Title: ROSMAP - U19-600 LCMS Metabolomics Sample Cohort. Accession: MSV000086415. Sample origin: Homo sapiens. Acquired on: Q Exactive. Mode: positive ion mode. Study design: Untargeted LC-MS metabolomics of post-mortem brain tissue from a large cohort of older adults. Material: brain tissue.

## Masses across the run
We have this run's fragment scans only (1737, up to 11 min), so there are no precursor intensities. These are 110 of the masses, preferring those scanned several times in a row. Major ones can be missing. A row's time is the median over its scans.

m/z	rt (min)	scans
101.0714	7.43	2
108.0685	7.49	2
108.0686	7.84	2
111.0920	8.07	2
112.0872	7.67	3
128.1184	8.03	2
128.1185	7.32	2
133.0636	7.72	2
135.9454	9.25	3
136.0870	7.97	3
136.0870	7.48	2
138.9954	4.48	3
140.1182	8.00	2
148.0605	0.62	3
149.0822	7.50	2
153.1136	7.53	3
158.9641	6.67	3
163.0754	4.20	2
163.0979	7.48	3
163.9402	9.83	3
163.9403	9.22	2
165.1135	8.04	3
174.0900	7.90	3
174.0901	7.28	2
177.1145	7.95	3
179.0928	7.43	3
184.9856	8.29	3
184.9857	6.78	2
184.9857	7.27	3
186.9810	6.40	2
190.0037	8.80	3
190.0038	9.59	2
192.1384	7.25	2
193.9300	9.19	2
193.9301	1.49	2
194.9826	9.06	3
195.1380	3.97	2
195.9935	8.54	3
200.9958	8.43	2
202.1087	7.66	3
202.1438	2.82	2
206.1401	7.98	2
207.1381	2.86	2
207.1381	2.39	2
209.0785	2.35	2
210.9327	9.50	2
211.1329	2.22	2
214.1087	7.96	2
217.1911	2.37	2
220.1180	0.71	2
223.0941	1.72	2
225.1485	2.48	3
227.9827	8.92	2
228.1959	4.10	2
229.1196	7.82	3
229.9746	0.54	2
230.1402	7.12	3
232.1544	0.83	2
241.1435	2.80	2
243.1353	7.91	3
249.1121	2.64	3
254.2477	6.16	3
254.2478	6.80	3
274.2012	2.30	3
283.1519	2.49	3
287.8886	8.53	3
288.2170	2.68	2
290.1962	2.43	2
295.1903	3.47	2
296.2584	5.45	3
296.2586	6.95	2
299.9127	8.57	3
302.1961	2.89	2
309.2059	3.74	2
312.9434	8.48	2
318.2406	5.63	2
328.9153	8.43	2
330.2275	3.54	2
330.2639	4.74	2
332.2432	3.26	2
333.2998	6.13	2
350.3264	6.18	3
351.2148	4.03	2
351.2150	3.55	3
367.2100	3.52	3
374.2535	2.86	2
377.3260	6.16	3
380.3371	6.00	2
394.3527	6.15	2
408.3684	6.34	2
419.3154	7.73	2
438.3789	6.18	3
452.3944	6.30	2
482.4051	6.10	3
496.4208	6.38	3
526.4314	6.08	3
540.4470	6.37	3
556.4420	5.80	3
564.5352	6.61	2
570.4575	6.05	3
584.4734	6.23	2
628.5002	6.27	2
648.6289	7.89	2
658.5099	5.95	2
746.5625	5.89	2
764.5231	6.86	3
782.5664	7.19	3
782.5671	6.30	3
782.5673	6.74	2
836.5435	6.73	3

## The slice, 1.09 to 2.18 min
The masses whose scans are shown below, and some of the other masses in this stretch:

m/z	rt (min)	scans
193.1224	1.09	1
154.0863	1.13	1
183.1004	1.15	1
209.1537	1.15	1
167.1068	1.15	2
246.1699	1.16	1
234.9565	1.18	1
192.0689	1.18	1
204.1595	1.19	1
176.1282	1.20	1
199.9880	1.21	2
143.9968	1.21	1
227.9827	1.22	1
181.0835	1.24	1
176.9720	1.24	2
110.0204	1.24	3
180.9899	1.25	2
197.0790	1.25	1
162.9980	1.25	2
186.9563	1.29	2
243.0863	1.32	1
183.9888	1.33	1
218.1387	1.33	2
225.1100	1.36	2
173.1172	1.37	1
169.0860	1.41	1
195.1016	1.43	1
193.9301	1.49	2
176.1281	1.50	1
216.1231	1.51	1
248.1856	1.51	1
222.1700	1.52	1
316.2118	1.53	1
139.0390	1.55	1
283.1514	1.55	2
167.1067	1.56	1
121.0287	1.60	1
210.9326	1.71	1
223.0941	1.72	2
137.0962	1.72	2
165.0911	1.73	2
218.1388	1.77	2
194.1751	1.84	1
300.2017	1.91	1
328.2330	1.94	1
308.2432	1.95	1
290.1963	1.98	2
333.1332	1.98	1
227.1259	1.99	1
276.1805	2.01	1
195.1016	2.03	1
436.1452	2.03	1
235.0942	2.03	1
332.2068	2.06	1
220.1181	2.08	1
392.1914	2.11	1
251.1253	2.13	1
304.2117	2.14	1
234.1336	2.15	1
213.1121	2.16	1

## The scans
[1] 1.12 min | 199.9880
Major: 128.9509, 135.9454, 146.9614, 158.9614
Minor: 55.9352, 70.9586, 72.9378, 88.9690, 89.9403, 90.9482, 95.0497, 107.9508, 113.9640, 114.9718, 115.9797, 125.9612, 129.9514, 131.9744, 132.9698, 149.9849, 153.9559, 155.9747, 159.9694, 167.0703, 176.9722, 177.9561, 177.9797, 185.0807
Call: Reads as inorganic or metal-containing ion.

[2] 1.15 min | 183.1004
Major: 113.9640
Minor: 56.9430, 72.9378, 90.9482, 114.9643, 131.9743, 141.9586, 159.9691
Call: Reads as inorganic or metal-containing ion.

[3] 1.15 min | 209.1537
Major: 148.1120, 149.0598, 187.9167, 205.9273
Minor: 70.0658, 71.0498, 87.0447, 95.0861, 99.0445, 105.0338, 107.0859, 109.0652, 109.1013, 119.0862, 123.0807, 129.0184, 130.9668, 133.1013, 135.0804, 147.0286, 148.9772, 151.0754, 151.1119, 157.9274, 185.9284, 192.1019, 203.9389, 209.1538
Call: By mass alone: 151.1119 C10H15O+, 148.1120 C10H14N+, 135.0804 C9H11O+, 133.1013 C10H13+, 123.0807 C8H11O+, 119.0862 C9H11+, 109.1013 C8H13+, 109.0652 C7H9O+, 107.0859 C8H11+, 99.0445 C5H7O2+, 95.0861 C7H11+, 87.0447 C4H7O2+, 71.0498 C4H7O+.

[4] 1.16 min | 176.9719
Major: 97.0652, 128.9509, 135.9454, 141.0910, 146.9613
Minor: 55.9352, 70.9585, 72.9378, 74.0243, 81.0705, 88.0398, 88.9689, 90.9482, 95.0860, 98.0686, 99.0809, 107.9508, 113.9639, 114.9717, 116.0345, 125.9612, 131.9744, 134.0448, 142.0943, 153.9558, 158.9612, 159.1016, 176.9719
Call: Probably not a sample metabolite as such: iron adduct ion, FeC3H7NO4+.

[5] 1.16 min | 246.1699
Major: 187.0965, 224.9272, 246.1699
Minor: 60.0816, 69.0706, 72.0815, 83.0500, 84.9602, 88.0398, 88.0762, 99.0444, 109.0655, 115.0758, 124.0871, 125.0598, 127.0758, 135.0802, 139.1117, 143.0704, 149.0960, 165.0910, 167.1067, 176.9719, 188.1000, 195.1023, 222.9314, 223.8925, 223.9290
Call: Likely formula C12H24NO4 ([M]+, ion C12H24NO4+).
Peak assignments:
m/z 60.0816 C3H10N+ loss of C9H14O4
m/z 69.0706 C5H9+ loss of C7H15NO4
m/z 88.0762 C4H10NO+ loss of C8H14O3
m/z 99.0444 C5H7O2+ loss of C7H17NO2
m/z 115.0758 C6H11O2+ loss of C6H13NO2
m/z 167.1067 C10H15O2+
m/z 187.0965 C9H15O4+ loss of C3H9N
m/z 246.1699 C12H24NO4+ (precursor)

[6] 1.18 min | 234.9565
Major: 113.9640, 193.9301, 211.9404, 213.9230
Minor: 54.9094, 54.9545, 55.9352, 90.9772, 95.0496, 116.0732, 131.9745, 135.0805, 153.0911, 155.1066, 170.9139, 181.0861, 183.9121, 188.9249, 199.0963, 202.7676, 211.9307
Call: Reads as inorganic or metal-containing ion.

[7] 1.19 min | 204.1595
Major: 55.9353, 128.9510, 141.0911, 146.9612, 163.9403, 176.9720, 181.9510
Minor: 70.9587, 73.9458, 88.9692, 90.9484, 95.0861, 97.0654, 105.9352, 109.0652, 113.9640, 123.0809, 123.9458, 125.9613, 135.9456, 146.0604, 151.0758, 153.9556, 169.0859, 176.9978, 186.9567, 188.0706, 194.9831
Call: Best ion formula, uncertain: C10H22NO3+. A better scan would help confirm this. Much of the strong signal is not assigned to this ion.

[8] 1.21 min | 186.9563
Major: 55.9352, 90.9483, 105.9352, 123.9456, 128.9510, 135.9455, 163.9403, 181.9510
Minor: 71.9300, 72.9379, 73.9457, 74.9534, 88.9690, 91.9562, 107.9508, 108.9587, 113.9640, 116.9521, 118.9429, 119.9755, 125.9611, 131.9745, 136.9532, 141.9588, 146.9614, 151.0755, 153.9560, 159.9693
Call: Reads as inorganic or metal-containing ion.

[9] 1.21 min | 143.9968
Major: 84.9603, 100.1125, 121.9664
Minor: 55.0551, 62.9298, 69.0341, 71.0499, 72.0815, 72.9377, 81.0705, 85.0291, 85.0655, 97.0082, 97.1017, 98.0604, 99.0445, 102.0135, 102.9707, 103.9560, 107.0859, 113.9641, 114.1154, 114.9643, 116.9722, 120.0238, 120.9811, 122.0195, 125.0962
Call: Reads as inorganic or metal-containing ion. A better scan would help confirm this.

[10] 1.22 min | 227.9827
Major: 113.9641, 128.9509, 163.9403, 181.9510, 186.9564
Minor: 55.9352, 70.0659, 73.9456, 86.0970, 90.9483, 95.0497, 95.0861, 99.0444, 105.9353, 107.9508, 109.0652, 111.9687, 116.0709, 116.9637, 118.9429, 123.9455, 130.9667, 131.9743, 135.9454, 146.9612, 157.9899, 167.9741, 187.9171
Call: Reads as inorganic or metal-containing ion.

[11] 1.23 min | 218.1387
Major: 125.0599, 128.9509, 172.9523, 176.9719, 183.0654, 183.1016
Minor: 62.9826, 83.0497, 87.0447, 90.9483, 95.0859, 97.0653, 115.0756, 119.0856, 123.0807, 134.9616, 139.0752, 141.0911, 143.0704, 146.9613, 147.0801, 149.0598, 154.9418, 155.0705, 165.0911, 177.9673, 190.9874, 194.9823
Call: Ion formula C10H20NO4+; adduct and structure open. Much of the strong signal is not assigned to this ion.

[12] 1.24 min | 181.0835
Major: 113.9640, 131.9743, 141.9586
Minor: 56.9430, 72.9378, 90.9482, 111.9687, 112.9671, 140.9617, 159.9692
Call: Ion formula C8H14NaO3+; adduct and structure open. Another ion of the same compound would help confirm this. Much of the strong signal is not assigned to this ion.

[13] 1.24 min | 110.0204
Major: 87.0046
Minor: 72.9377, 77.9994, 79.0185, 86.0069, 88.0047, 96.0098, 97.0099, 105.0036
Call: Reads as inorganic or metal-containing ion.

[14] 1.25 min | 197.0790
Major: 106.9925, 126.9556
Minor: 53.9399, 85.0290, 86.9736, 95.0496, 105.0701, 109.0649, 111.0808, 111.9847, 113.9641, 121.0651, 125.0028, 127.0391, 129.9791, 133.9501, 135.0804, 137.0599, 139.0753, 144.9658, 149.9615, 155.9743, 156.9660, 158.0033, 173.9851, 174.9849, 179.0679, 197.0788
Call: By mass alone: 135.0804 C9H11O+, 127.0391 C6H7O3+, 111.0808 C7H11O+, 109.0649 C7H9O+, 85.0290 C4H5O2+.

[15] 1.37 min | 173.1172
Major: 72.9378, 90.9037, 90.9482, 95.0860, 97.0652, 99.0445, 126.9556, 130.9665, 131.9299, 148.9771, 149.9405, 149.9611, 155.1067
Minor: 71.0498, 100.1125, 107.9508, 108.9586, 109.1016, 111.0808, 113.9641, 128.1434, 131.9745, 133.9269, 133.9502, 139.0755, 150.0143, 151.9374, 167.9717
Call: Likely formula C9H16O3 ([M+H]+, ion C9H17O3+). Much of the strong signal is not assigned to this ion.

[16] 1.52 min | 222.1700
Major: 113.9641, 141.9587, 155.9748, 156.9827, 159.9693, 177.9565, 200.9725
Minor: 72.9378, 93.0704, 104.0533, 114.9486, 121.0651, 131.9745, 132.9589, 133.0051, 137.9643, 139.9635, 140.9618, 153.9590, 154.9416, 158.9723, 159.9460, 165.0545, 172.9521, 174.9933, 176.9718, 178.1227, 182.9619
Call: Best ion formula, uncertain: C10H24NO4+. Another ion of the same compound would help confirm this. Much of the strong signal is not assigned to this ion.

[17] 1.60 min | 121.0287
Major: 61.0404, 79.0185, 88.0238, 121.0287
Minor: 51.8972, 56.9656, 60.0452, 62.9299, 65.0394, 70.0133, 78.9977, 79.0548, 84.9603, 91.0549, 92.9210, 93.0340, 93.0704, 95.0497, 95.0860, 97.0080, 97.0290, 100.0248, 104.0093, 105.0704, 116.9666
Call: Tentatively Salicylic acid, O=C(O)c1ccccc1O (C7H6O3, [M+H-H2O]+). Much of the strong signal is not assigned to this ion.

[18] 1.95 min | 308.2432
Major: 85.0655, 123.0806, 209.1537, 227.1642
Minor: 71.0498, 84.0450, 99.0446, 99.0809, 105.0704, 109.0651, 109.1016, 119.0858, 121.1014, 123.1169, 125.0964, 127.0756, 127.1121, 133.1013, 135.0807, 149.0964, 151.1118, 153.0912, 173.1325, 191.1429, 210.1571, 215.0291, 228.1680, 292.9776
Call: Likely formula C15H30O5 ([M+NH4]+, ion C15H34NO5+).
Peak assignments:
m/z 71.0498 C4H7O+
m/z 85.0655 C5H9O+
m/z 99.0446 C5H7O2+
m/z 99.0809 C6H11O+
m/z 105.0704 C8H9+
m/z 109.0651 C7H9O+
m/z 109.1016 C8H13+
m/z 119.0858 C9H11+
m/z 121.1014 C9H13+
m/z 123.0806 C8H11O+
m/z 123.1169 C9H15+
m/z 125.0964 C8H13O+
m/z 127.0756 C7H11O2+
m/z 127.1121 C8H15O+
m/z 133.1013 C10H13+
m/z 135.0807 C9H11O+
m/z 149.0964 C10H13O+
m/z 151.1118 C10H15O+
m/z 153.0912 C9H13O2+
m/z 191.1429 C13H19O+
m/z 209.1537 C13H21O2+
m/z 227.1642 C13H23O3+

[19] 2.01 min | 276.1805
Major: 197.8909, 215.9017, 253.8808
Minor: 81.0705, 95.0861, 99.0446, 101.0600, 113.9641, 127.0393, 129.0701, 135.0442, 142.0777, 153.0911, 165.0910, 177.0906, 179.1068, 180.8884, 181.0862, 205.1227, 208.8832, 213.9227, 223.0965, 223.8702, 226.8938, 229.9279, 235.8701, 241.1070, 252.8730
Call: Best ion formula, uncertain: C13H26NO5+. The call may need more than this one scan. Much of the strong signal is not assigned to this ion.

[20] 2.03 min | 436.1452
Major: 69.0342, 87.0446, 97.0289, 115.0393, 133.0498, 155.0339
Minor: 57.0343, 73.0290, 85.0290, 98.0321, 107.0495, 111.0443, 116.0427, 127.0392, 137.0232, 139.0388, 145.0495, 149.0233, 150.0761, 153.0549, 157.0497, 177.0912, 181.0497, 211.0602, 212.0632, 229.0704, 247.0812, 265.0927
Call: Ion formula C17H26NO12+; adduct and structure open.
Peak assignments:
m/z 57.0343 C3H5O+
m/z 69.0342 C4H5O+
m/z 73.0290 C3H5O2+
m/z 85.0290 C4H5O2+
m/z 87.0446 C4H7O2+
m/z 97.0289 C5H5O2+
m/z 107.0495 C7H7O+
m/z 111.0443 C6H7O2+
m/z 115.0393 C5H7O3+
m/z 127.0392 C6H7O3+
m/z 133.0498 C5H9O4+
m/z 137.0232 C7H5O3+
m/z 139.0388 C7H7O3+
m/z 145.0495 C6H9O4+
m/z 149.0233 C8H5O3+
m/z 150.0761 C5H12NO4+
m/z 153.0549 C8H9O3+
m/z 155.0339 C7H7O4+
m/z 157.0497 C7H9O4+
m/z 177.0912 C11H13O2+
m/z 181.0497 C9H9O4+
m/z 211.0602 C10H11O5+
m/z 229.0704 C10H13O6+
m/z 247.0812 C10H15O7+ loss of C7H11NO5
m/z 265.0927 C10H17O8+ loss of C7H9NO4

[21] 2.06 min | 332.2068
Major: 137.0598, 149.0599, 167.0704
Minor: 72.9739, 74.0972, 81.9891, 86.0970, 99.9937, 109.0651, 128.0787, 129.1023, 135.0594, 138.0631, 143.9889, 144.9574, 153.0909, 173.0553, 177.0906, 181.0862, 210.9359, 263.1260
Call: Best ion formula, uncertain: C16H30NO6+.
Peak assignments:
m/z 74.0972 C4H12N+
m/z 86.0970 C5H12N+
m/z 109.0651 C7H9O+
m/z 137.0598 C8H9O2+
m/z 149.0599 C9H9O2+
m/z 153.0909 C9H13O2+ loss of C7H17NO4
m/z 167.0704 C9H11O3+
m/z 177.0906 C11H13O2+
m/z 181.0862 C10H13O3+

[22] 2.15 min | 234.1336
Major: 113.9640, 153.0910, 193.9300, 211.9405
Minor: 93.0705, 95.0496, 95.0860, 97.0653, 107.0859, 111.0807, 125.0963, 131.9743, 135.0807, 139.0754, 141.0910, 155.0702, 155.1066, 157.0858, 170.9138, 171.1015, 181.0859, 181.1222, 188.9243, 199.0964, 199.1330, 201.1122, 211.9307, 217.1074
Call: Best ion formula, uncertain: C10H20NO5+. Much of the strong signal is not assigned to this ion.

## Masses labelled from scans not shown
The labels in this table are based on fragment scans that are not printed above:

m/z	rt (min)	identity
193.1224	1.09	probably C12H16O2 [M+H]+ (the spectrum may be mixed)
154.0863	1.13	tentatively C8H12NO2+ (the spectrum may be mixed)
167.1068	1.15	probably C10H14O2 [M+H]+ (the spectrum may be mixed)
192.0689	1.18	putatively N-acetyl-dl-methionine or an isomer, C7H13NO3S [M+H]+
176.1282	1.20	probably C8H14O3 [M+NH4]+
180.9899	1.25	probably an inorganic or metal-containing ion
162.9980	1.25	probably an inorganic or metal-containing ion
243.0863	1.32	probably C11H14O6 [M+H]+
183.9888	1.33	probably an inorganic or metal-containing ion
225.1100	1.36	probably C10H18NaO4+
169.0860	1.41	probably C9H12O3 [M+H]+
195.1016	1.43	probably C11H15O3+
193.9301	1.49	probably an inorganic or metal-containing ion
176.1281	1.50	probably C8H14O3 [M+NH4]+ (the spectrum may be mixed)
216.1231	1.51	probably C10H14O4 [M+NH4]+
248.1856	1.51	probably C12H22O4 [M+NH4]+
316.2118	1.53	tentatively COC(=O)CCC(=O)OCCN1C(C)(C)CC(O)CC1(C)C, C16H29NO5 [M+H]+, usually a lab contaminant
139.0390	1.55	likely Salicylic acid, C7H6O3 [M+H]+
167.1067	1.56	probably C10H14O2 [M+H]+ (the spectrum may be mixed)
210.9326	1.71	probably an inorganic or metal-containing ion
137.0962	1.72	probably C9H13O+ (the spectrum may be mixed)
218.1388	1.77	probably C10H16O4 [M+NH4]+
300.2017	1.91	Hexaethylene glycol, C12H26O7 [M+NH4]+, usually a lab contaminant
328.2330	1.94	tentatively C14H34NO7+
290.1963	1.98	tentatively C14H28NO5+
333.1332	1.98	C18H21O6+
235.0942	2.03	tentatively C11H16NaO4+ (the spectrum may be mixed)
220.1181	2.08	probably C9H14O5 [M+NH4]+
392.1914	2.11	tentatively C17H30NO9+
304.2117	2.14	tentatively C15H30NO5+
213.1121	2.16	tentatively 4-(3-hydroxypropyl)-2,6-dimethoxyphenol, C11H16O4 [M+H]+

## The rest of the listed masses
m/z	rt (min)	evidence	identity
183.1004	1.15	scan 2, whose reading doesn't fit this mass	no label
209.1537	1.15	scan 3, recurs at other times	no label (perhaps background, or a peak's tail)
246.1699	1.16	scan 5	probably C12H24NO4 [M]+
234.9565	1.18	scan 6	probably an inorganic or metal-containing ion
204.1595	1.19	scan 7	tentatively C10H22NO3+ (the spectrum may be mixed)
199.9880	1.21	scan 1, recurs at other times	probably an inorganic or metal-containing ion (perhaps background, or a peak's tail)
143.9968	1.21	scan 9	probably an inorganic or metal-containing ion
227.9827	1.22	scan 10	probably an inorganic or metal-containing ion
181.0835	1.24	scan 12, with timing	probably [M+Na]+ of the molecule that gives 176.1282 (C8H14O3)
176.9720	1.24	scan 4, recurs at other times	probably an iron adduct ion (perhaps background, or a peak's tail)
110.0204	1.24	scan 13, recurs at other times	probably an inorganic or metal-containing ion (perhaps background, or a peak's tail)
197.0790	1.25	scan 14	no label
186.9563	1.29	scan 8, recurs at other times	probably an inorganic or metal-containing ion (perhaps background, or a peak's tail)
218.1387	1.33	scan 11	probably C10H20NO4+ (the spectrum may be mixed)
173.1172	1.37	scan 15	probably C9H16O3 [M+H]+ (the spectrum may be mixed)
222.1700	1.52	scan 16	tentatively C10H24NO4+ (the spectrum may be mixed)
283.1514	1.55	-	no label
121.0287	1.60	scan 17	tentatively Salicylic acid, C7H6O3 [M+H-H2O]+ (the spectrum may be mixed)
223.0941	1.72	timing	probably [M+Na]+ of the molecule that gives 218.1388 (C10H16O4)
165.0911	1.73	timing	probably [M+H-2H2O]+ of the molecule that gives 218.1388 (C10H16O4)
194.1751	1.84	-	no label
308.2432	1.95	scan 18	probably C15H30O5 [M+NH4]+
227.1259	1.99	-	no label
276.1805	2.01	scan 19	tentatively C13H26NO5+ (the spectrum may be mixed)
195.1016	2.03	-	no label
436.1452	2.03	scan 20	C17H26NO12+
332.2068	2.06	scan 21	tentatively C16H30NO6+
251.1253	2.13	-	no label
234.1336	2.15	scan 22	tentatively C10H20NO5+ (the spectrum may be mixed)

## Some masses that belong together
- At 1.20 min, 2 masses probably come from one molecule, C8H14O3: 176.1282 [M+NH4]+ and 181.0835 [M+Na]+.
- At 1.77 min, 3 masses probably come from one molecule, C10H16O4: 218.1388 [M+NH4]+, 223.0941 [M+Na]+ and 165.0911 [M+H-2H2O]+.